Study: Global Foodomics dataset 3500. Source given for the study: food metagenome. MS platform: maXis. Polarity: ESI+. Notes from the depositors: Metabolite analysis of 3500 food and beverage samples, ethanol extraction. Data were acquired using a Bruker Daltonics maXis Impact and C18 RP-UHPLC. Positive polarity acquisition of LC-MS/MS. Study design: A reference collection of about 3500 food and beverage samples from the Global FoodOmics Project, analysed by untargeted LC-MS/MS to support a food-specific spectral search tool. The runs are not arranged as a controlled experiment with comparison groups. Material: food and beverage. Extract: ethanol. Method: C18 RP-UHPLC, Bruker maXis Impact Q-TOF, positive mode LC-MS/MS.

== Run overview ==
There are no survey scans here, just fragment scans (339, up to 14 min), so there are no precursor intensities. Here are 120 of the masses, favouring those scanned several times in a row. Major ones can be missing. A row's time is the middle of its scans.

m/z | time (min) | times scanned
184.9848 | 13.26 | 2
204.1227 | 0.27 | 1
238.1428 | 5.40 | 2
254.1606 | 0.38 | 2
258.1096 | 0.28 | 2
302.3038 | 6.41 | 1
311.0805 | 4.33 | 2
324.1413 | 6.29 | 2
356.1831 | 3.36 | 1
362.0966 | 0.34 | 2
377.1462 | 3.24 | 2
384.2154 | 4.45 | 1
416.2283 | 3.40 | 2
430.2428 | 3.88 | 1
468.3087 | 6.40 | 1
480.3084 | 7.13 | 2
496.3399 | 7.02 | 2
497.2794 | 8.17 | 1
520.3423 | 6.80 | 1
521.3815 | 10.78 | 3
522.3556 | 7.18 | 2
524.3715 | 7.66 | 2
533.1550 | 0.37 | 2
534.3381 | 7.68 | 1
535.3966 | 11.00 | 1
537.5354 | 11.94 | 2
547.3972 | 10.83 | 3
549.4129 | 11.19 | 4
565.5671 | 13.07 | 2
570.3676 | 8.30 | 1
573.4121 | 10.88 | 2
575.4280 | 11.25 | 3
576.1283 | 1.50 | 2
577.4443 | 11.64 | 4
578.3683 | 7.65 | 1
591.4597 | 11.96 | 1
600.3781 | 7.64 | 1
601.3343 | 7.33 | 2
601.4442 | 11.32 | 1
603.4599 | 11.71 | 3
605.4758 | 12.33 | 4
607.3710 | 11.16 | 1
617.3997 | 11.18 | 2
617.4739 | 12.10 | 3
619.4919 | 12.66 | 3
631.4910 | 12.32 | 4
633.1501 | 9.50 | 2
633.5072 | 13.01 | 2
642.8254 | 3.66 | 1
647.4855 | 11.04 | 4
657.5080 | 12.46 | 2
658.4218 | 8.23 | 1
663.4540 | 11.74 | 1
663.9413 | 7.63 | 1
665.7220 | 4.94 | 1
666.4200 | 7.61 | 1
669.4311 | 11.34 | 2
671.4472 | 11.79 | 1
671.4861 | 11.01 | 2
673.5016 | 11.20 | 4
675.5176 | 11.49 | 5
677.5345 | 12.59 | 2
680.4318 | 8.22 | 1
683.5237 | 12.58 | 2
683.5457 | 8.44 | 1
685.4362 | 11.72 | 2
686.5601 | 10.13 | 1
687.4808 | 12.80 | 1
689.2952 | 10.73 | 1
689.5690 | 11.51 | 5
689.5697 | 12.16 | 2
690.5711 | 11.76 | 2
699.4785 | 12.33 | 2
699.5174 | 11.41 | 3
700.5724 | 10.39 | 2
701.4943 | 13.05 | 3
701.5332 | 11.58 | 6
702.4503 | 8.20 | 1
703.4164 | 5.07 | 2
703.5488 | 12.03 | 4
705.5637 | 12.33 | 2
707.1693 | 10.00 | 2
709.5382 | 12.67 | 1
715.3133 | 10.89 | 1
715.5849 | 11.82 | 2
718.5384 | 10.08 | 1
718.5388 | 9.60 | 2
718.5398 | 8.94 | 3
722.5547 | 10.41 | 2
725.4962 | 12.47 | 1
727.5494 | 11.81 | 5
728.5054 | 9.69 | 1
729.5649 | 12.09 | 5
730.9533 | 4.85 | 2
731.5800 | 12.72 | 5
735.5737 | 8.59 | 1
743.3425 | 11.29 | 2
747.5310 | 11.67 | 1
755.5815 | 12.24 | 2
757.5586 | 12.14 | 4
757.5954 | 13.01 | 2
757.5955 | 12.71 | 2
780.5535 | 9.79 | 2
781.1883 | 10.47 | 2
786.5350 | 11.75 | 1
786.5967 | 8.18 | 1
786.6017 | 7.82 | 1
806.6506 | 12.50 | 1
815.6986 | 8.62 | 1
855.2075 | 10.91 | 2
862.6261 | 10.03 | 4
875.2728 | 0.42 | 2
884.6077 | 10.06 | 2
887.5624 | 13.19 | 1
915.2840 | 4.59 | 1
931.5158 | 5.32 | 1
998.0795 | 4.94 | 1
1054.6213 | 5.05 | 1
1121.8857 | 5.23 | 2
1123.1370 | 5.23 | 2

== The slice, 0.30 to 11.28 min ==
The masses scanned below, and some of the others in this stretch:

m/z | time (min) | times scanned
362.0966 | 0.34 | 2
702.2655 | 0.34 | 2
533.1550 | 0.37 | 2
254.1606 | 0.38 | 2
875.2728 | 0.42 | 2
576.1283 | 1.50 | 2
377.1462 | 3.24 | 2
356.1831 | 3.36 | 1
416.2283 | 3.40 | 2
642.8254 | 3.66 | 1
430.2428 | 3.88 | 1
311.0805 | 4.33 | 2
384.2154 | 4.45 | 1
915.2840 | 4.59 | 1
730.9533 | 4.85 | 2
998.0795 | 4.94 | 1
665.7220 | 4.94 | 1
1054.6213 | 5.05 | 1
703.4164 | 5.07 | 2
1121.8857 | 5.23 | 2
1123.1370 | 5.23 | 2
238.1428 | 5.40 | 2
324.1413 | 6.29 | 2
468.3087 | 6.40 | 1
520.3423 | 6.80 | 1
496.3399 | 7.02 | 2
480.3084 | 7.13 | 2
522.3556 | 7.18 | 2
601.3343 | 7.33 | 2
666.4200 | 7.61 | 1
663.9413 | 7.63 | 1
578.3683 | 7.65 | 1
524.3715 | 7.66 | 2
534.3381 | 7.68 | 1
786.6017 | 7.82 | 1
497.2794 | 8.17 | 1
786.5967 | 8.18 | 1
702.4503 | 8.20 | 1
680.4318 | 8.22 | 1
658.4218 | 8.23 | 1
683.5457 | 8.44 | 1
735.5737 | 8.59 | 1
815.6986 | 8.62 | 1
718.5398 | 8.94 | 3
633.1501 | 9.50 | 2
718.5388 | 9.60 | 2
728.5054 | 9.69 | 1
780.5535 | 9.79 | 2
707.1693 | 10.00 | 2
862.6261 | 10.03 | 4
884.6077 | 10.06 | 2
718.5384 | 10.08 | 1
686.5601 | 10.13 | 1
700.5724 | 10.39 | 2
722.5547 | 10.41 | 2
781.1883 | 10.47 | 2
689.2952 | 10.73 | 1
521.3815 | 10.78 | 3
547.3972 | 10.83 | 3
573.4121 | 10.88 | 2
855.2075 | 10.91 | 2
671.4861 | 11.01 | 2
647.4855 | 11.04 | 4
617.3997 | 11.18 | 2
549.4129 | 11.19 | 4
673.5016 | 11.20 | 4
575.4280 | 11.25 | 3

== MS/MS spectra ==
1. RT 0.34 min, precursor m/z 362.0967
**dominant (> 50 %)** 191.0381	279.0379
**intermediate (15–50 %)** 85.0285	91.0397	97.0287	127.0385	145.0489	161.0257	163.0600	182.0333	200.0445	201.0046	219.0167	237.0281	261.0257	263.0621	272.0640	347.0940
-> Tentative composition C14H17N3NaO7+. This ion alone may not settle the call. (p = 0.67).
Assigned peaks:
  272.0640 = C11H11N3NaO4+
  263.0621 = C10H12N2NaO5+
  200.0445 = C10H6N3O2+
  182.0333 = C10H7NaO2+•
  163.0600 = C6H11O5+
  145.0489 = C6H9O4+
  127.0385 = C6H7O3+
  97.0287 = C5H5O2+
  91.0397 = C3H7O3+
  85.0285 = C4H5O2+

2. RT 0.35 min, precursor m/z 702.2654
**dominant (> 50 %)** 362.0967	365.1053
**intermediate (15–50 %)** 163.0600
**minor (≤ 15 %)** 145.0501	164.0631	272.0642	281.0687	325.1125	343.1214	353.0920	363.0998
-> Fragments with one fitting formula: 163.0600 C6H11O5+.

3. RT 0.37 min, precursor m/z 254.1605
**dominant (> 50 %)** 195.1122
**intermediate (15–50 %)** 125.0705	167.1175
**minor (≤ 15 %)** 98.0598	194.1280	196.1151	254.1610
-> Tentatively Verpacamide A, NC(N)=NCCCC1NC(=O)C2CCCN2C1=O or a related isomer (C11H19N5O2, [M+H]+). (p = 0.68). Class: Carboxylic acids and derivatives.
Assigned peaks:
  254.1610 = C11H20N5O2+ (precursor)
  195.1122 = C10H15N2O2+
  167.1175 = C9H15N2O+
  125.0705 = C6H9N2O+
  98.0598 = C5H8NO+

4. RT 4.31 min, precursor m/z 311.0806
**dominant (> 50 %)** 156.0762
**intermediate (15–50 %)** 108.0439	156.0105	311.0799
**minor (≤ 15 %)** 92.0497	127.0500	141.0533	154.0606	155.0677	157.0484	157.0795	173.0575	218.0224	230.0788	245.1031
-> Likely Sulfadimethoxine, COc1cc(NS(=O)(=O)c2ccc(N)cc2)nc(OC)n1 (C12H14N4O4S, [M+H]+). (p = 0.79). Class: Benzene and substituted derivatives.
Chance of each structure for C12H14N4O4S [M+H]+:
  0.79 Sulfadimethoxine, COc1cc(NS(=O)(=O)c2ccc(N)cc2)nc(OC)n1
  0.09 sulphamoprine, COc1cc(OC)nc(NS(=O)(=O)c2ccc(N)cc2)n1
  0.05 Sulfadoxine, COc1ncnc(NS(=O)(=O)c2ccc(N)cc2)c1OC
  0.07 something else
Assigned peaks:
  311.0799 = C12H15N4O4S+ (precursor)
  245.1031 = C12H13N4O2+
  218.0224 = C6H8N3O4S+ from *S(=O)(=O)Nc1cc(OC)nc(OC)n1
  156.0762 = C6H10N3O2+ from *Nc1cc(OC)nc(OC)n1
  156.0105 = C6H6NO2S+ from *S(=O)(=O)c1ccc(N)cc1
  154.0606 = C6H8N3O2+ from *Nc1cc(OC)nc(OC)n1
  108.0439 = C6H6NO+
  92.0497 = C6H6N+ from *c1ccc(N)cc1

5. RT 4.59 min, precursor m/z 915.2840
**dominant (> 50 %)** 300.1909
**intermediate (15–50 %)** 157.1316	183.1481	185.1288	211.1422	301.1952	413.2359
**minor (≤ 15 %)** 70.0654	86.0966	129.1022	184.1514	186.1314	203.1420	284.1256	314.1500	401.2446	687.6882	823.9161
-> Fragments with one fitting formula: 129.1022 C6H13N2O+, 86.0966 C5H12N+, 70.0654 C4H8N+.

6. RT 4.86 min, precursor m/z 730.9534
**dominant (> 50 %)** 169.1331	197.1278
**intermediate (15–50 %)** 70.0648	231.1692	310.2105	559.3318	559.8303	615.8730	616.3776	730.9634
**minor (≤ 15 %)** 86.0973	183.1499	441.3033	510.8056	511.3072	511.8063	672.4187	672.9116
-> Fragments with one fitting formula: 169.1331 C9H17N2O+, 70.0648 C4H8N+.

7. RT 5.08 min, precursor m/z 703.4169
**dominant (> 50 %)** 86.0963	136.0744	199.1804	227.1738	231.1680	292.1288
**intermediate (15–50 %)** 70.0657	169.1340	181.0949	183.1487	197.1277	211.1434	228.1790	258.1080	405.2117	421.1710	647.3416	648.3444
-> Fragments with one fitting formula: 86.0963 C5H12N+.

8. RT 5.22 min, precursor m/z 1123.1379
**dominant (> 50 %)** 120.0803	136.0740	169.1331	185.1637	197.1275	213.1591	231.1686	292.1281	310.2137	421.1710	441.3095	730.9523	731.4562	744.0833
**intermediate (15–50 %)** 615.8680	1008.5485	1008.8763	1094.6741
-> Fragments with one fitting formula: 169.1331 C9H17N2O+, 120.0803 C8H10N+.

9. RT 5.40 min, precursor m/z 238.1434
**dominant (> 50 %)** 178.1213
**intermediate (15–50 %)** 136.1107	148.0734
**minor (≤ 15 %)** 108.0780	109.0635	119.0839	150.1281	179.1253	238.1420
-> Likely formula C13H19NO3 ([M+H]+, ion C13H20NO3+). A better scan would help confirm this. (p = 0.81).
Assigned peaks:
  238.1420 = C13H20NO3+ (precursor)
  178.1213 = C11H16NO+
  150.1281 = C10H16N+

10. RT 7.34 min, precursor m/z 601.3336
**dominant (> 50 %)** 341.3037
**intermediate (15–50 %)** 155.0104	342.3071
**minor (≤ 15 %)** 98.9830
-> Likely the lipid LPI 18:0 (C27H53O12P, [M+H]+). (p = 0.80).
Assigned peaks:
  341.3037 = C21H41O3+
  155.0104 = C3H8O5P+
  98.9830 = H4O4P+

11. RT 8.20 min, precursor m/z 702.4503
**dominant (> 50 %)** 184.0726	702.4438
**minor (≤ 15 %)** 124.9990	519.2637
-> A weak lead: LPC 32:9, C40H64NO7P, [M+H]+. (p = 0.65).
Assigned peaks:
  702.4438 = C40H65NO7P+ (precursor)
  184.0726 = C5H15NO4P+
  124.9990 = C2H6O4P+

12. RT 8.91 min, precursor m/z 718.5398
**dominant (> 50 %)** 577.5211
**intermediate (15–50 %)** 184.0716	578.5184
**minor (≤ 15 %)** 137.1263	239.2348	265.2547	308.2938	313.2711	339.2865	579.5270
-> Ion formula C39H77NO8P+; adduct and structure open. A better scan would help confirm this.

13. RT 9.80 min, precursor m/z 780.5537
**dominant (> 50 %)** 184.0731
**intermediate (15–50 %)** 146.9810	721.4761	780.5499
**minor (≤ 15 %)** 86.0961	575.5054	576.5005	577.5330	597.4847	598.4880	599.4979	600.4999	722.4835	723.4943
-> Tentative composition C42H80NNaO8P+. (p = 0.62). Class: Glycerophospholipids.
Assigned peaks:
  780.5499 = C42H80NNaO8P+ (precursor)
  721.4761 = C39H71NaO8P+
  599.4979 = C37H68NaO4+
  146.9810 = C2H5NaO4P+
  86.0961 = C5H12N+

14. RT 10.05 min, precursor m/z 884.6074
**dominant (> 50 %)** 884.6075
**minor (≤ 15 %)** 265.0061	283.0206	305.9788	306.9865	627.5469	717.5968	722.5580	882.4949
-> A weak lead: Hex2Cer 34:1;O2, C46H87NO13, [M+Na]+. (p = 0.59).
Assigned peaks:
  884.6075 = C46H87NNaO13+ (precursor)
  717.5968 = C43H82NaO6+
  265.0061 = C7H7NO10+•

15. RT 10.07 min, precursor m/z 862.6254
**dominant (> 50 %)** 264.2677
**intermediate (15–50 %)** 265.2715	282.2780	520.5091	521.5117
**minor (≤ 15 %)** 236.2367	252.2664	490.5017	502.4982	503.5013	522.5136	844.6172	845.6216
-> Elutes with scan 14, and together they fit one molecule, C46H87NO13, as [M+Na]+ there and [M+H]+ here. C46H87NO13, seen as [M+H]+: Hex2Cer 18:1;O2/16:0. Belongs to dihexosylceramide.
Assigned peaks:
  520.5091 = C34H66NO2+
  502.4982 = C34H64NO+
  282.2780 = C18H36NO+
  264.2677 = C18H34N+

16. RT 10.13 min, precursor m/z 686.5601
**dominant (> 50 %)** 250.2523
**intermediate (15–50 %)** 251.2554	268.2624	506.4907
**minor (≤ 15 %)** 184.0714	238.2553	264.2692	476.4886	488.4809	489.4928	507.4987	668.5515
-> A weak lead: HexCer 33:1;O2, C39H75NO8, [M+H]+. (p = 0.56).
Assigned peaks:
  506.4907 = C33H64NO2+
  488.4809 = C33H62NO+
  268.2624 = C17H34NO+
  250.2523 = C17H32N+

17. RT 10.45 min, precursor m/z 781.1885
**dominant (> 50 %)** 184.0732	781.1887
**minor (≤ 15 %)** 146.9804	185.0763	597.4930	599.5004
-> Likely siloxane background ion. A better scan would help confirm this. (p = 0.93)

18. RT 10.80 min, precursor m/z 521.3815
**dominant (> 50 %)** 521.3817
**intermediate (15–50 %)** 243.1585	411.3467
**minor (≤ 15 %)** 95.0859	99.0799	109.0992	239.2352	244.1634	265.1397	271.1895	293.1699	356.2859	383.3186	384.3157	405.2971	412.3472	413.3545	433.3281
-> Tentative composition C29H54NaO6+.
Assigned peaks:
  521.3817 = C29H54NaO6+ (precursor)
  433.3281 = C25H46NaO4+
  411.3467 = C25H47O4+
  405.2971 = C23H42NaO4+
  271.1895 = C15H27O4+
  265.1397 = C13H22NaO4+
  243.1585 = C13H23O4+
  99.0799 = C6H11O+
  95.0859 = C7H11+

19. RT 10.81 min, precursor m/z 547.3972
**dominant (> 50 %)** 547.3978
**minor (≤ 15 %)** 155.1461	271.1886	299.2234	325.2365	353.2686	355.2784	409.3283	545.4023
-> Ion formula C31H56NaO6+; adduct and structure open. This ion alone may not settle the call.

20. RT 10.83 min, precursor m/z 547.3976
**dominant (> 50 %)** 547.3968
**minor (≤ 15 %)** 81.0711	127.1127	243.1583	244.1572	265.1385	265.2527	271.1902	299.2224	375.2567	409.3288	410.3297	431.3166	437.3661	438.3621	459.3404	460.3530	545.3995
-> Ion formula C31H56NaO6+; adduct and structure open. This ion alone may not settle the call.

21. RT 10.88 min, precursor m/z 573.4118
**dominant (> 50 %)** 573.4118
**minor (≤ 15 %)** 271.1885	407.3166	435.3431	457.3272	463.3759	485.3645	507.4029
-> Tentative composition C33H58NaO6+.
Assigned peaks:
  573.4118 = C33H58NaO6+ (precursor)
  457.3272 = C27H46NaO4+
  435.3431 = C25H48NaO4+
  271.1885 = C13H28NaO4+

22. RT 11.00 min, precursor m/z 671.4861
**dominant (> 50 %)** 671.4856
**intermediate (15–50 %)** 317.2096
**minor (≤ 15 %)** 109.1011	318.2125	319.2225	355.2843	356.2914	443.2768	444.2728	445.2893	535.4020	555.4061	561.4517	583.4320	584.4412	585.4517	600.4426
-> Tentative composition C39H68NaO7+. (p = 0.56).
Assigned peaks:
  671.4856 = C39H68NaO7+ (precursor)
  585.4517 = C37H61O5+
  561.4517 = C35H61O5+
  443.2768 = C25H40NaO5+
  355.2843 = C21H39O4+
  319.2225 = C18H32NaO3+
  317.2096 = C20H29O3+
  109.1011 = C8H13+

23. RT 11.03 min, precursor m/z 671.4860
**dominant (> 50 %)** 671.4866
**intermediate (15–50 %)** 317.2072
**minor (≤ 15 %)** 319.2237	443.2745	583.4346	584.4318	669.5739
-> Likely formula C39H68O7 ([M+Na]+, ion C39H68NaO7+). A better scan would help confirm this. (p = 0.75).
Chance of each structure for C39H68O7 [M+Na]+:
  0.19 Uvaricin, CCCCCCCCCCC(OC(C)=O)C1CCC(C2CCC(C(O)CCCCCCCCCCCCC3=CC(C)OC3=O)O2)O1
  0.05 CCCCCCCCCCCCC(OC(C)=O)C1CCC(C(CCCCCCCCCCCCC2=CC(C)OC2=O)OC(C)=O)O1
  0.03 CCCCCCCCCCC(OC(C)=O)C1CCC(C2CCC(C(O)CCCCCCCCCCCCC3C=C(C)OC3=O)O2)O1
  0.73 something else
Assigned peaks:
  671.4866 = C39H68NaO7+ (precursor)
  583.4346 = C37H59O5+
  443.2745 = C25H40NaO5+
  319.2237 = C18H32NaO3+
  317.2072 = C18H30NaO3+

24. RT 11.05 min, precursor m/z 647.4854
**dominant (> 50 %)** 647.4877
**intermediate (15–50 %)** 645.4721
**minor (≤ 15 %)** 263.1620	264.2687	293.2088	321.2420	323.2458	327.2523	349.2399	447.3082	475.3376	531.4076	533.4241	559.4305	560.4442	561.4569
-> Tentative composition C37H68NaO7+. (p = 0.59).
Assigned peaks:
  647.4877 = C37H68NaO7+ (precursor)
  560.4442 = C35H60O5+•
  559.4305 = C33H60NaO5+
  475.3376 = C27H48NaO5+
  447.3082 = C25H44NaO5+
  327.2523 = C19H35O4+
  321.2420 = C20H33O3+
  293.2088 = C16H30NaO3+
  263.1620 = C14H24NaO3+

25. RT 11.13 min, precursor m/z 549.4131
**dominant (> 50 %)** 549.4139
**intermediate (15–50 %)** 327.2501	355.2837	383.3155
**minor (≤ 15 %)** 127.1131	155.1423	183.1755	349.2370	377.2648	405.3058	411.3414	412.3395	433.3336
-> Likely formula C31H58O6 ([M+Na]+, ion C31H58NaO6+). (p = 0.93). Class: Glycerolipids. A better scan would help confirm this.
Assigned peaks:
  549.4139 = C31H58NaO6+ (precursor)
  383.3155 = C23H43O4+
  377.2648 = C21H38NaO4+
  355.2837 = C21H39O4+
  327.2501 = C17H36NaO4+
  155.1423 = C10H19O+

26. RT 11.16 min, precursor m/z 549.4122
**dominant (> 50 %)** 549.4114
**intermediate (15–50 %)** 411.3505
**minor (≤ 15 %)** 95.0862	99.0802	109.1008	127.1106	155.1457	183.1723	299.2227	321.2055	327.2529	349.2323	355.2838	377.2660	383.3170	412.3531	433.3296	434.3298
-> Ion formula C31H58NaO6+; adduct and structure open. (p = 0.98). Class: Glycerolipids. A better scan would help confirm this.
Assigned peaks:
  549.4114 = C31H58NaO6+ (precursor)
  433.3296 = C25H46NaO4+
  377.2660 = C21H38NaO4+
  355.2838 = C21H39O4+
  327.2529 = C19H35O4+
  127.1106 = C8H15O+
  109.1008 = C8H13+
  99.0802 = C6H11O+
  95.0862 = C7H11+

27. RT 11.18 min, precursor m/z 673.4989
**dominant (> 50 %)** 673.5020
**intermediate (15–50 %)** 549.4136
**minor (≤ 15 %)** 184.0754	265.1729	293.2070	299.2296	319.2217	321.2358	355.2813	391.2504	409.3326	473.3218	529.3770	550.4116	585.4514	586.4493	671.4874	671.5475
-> Tentative composition C39H70NaO7+. A better scan would help confirm this.

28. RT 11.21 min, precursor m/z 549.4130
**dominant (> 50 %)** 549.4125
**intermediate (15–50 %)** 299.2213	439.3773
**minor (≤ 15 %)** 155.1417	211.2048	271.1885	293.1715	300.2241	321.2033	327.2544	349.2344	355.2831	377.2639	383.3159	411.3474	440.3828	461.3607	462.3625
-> Tentative composition C31H58NaO6+.
Assigned peaks:
  549.4125 = C31H58NaO6+ (precursor)
  439.3773 = C27H51O4+
  411.3474 = C25H47O4+
  383.3159 = C23H43O4+
  377.2639 = C21H38NaO4+
  355.2831 = C21H39O4+
  349.2344 = C19H34NaO4+
  321.2033 = C17H30NaO4+
  299.2213 = C17H31O4+
  293.1715 = C15H26NaO4+
  271.1885 = C13H28NaO4+
  211.2048 = C14H27O+

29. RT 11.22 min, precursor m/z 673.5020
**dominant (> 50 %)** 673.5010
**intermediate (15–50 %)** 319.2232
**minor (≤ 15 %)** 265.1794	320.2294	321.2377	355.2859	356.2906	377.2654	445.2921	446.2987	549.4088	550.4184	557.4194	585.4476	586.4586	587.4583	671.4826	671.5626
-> Tentative composition C39H70NaO7+.
Assigned peaks:
  673.5010 = C39H70NaO7+ (precursor)
  586.4586 = C37H62O5+•
  445.2921 = C25H42NaO5+
  377.2654 = C21H38NaO4+
  319.2232 = C18H32NaO3+
  265.1794 = C16H25O3+

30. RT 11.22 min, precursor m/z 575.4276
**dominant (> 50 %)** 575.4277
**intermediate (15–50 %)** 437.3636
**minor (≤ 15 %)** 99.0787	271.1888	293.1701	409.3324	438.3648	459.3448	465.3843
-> Ion formula C33H60NaO6+; adduct and structure open.

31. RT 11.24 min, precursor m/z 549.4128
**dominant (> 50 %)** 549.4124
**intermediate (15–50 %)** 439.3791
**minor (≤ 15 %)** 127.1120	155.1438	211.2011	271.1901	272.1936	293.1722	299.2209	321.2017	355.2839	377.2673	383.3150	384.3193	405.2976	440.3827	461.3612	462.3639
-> Ion formula C31H58NaO6+; adduct and structure open. (p = 0.98). Class: Glycerolipids.
Assigned peaks:
  549.4124 = C31H58NaO6+ (precursor)
  461.3612 = C29H49O4+
  405.2976 = C23H42NaO4+
  383.3150 = C23H43O4+
  355.2839 = C21H39O4+
  321.2017 = C17H30NaO4+
  299.2209 = C17H31O4+
  293.1722 = C15H26NaO4+
  271.1901 = C15H27O4+
  127.1120 = C8H15O+

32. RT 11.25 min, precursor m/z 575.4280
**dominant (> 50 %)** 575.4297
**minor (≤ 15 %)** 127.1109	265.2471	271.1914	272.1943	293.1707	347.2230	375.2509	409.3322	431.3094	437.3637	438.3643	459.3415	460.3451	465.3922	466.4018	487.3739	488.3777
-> Ion formula C33H60NaO6+; adduct and structure open.

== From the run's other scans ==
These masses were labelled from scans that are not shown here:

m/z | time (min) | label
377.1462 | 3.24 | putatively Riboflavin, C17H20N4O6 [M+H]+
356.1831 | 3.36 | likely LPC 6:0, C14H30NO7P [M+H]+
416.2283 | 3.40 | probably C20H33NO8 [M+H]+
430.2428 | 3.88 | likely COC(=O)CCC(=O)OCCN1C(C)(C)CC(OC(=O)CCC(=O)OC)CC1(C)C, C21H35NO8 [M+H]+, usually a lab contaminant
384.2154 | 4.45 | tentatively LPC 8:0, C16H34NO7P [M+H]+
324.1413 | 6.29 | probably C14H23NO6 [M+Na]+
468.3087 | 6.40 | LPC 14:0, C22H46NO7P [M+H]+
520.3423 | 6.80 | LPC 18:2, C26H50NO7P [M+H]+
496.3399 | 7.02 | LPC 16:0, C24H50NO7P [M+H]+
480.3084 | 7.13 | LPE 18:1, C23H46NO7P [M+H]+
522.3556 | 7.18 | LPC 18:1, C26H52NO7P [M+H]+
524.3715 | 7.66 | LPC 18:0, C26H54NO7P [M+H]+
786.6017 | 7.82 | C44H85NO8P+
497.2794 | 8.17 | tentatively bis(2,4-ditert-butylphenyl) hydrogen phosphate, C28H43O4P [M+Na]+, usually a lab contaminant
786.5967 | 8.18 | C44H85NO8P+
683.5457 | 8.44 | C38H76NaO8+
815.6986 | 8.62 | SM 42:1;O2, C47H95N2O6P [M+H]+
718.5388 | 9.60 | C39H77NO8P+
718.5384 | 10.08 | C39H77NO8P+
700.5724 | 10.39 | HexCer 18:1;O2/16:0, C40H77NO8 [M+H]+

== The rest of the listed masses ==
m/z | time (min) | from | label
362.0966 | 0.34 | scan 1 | tentatively C14H17N3NaO7+
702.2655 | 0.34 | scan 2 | unassigned
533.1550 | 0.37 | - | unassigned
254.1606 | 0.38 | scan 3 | tentatively Verpacamide A or an isomer, C11H19N5O2 [M+H]+
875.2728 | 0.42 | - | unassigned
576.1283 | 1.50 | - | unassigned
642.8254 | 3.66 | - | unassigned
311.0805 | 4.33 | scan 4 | likely Sulfadimethoxine, C12H14N4O4S [M+H]+, often an added standard
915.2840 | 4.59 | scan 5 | unassigned
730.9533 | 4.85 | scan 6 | unassigned
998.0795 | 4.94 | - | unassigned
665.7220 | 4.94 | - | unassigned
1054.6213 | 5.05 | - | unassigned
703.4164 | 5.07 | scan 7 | unassigned
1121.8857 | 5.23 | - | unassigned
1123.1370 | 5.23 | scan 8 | unassigned
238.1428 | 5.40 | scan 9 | probably C13H19NO3 [M+H]+
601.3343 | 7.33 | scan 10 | likely LPI 18:0, C27H53O12P [M+H]+
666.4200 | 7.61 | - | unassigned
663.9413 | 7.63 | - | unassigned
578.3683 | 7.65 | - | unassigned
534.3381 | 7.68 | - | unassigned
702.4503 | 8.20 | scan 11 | tentatively LPC 32:9, C40H64NO7P [M+H]+
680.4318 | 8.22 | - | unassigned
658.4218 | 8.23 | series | probably a PEG-type polymer or detergent, one of a series with steps of C2H4O
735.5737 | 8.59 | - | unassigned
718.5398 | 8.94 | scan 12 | probably C39H77NO8P+
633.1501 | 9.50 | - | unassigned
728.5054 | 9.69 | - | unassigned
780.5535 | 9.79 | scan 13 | tentatively C42H80NNaO8P+
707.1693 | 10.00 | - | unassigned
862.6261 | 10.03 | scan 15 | putatively Hex2Cer 18:1;O2/16:0, C46H87NO13 [M+H]+
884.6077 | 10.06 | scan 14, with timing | probably [M+Na]+ of the molecule that gives 862.6261 (putatively Hex2Cer 18:1;O2/16:0)
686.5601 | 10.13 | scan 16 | tentatively HexCer 33:1;O2, C39H75NO8 [M+H]+
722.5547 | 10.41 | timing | probably [M+Na]+ of the molecule that gives 700.5724 (HexCer 18:1;O2/16:0)
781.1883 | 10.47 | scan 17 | probably a siloxane background ion
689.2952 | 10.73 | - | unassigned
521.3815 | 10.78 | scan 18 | tentatively C29H54NaO6+
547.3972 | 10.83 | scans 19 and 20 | probably C31H56NaO6+
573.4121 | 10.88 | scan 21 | tentatively C33H58NaO6+
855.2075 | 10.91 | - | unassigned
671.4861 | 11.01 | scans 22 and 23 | probably C39H68O7 [M+Na]+
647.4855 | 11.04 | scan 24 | tentatively C37H68NaO7+
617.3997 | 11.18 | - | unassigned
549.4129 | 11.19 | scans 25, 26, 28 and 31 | probably C31H58O6 [M+Na]+
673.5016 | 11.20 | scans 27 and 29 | tentatively C39H70NaO7+
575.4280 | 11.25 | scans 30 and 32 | probably C33H60NaO6+

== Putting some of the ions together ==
- At 10.03 min, 2 masses probably come from one molecule, putatively Hex2Cer 18:1;O2/16:0 (C46H87NO13): 862.6261 [M+H]+ and 884.6077 [M+Na]+.
- At 10.39 min, 2 masses probably come from one molecule, HexCer 18:1;O2/16:0 (C40H77NO8): 700.5724 [M+H]+ and 722.5547 [M+Na]+.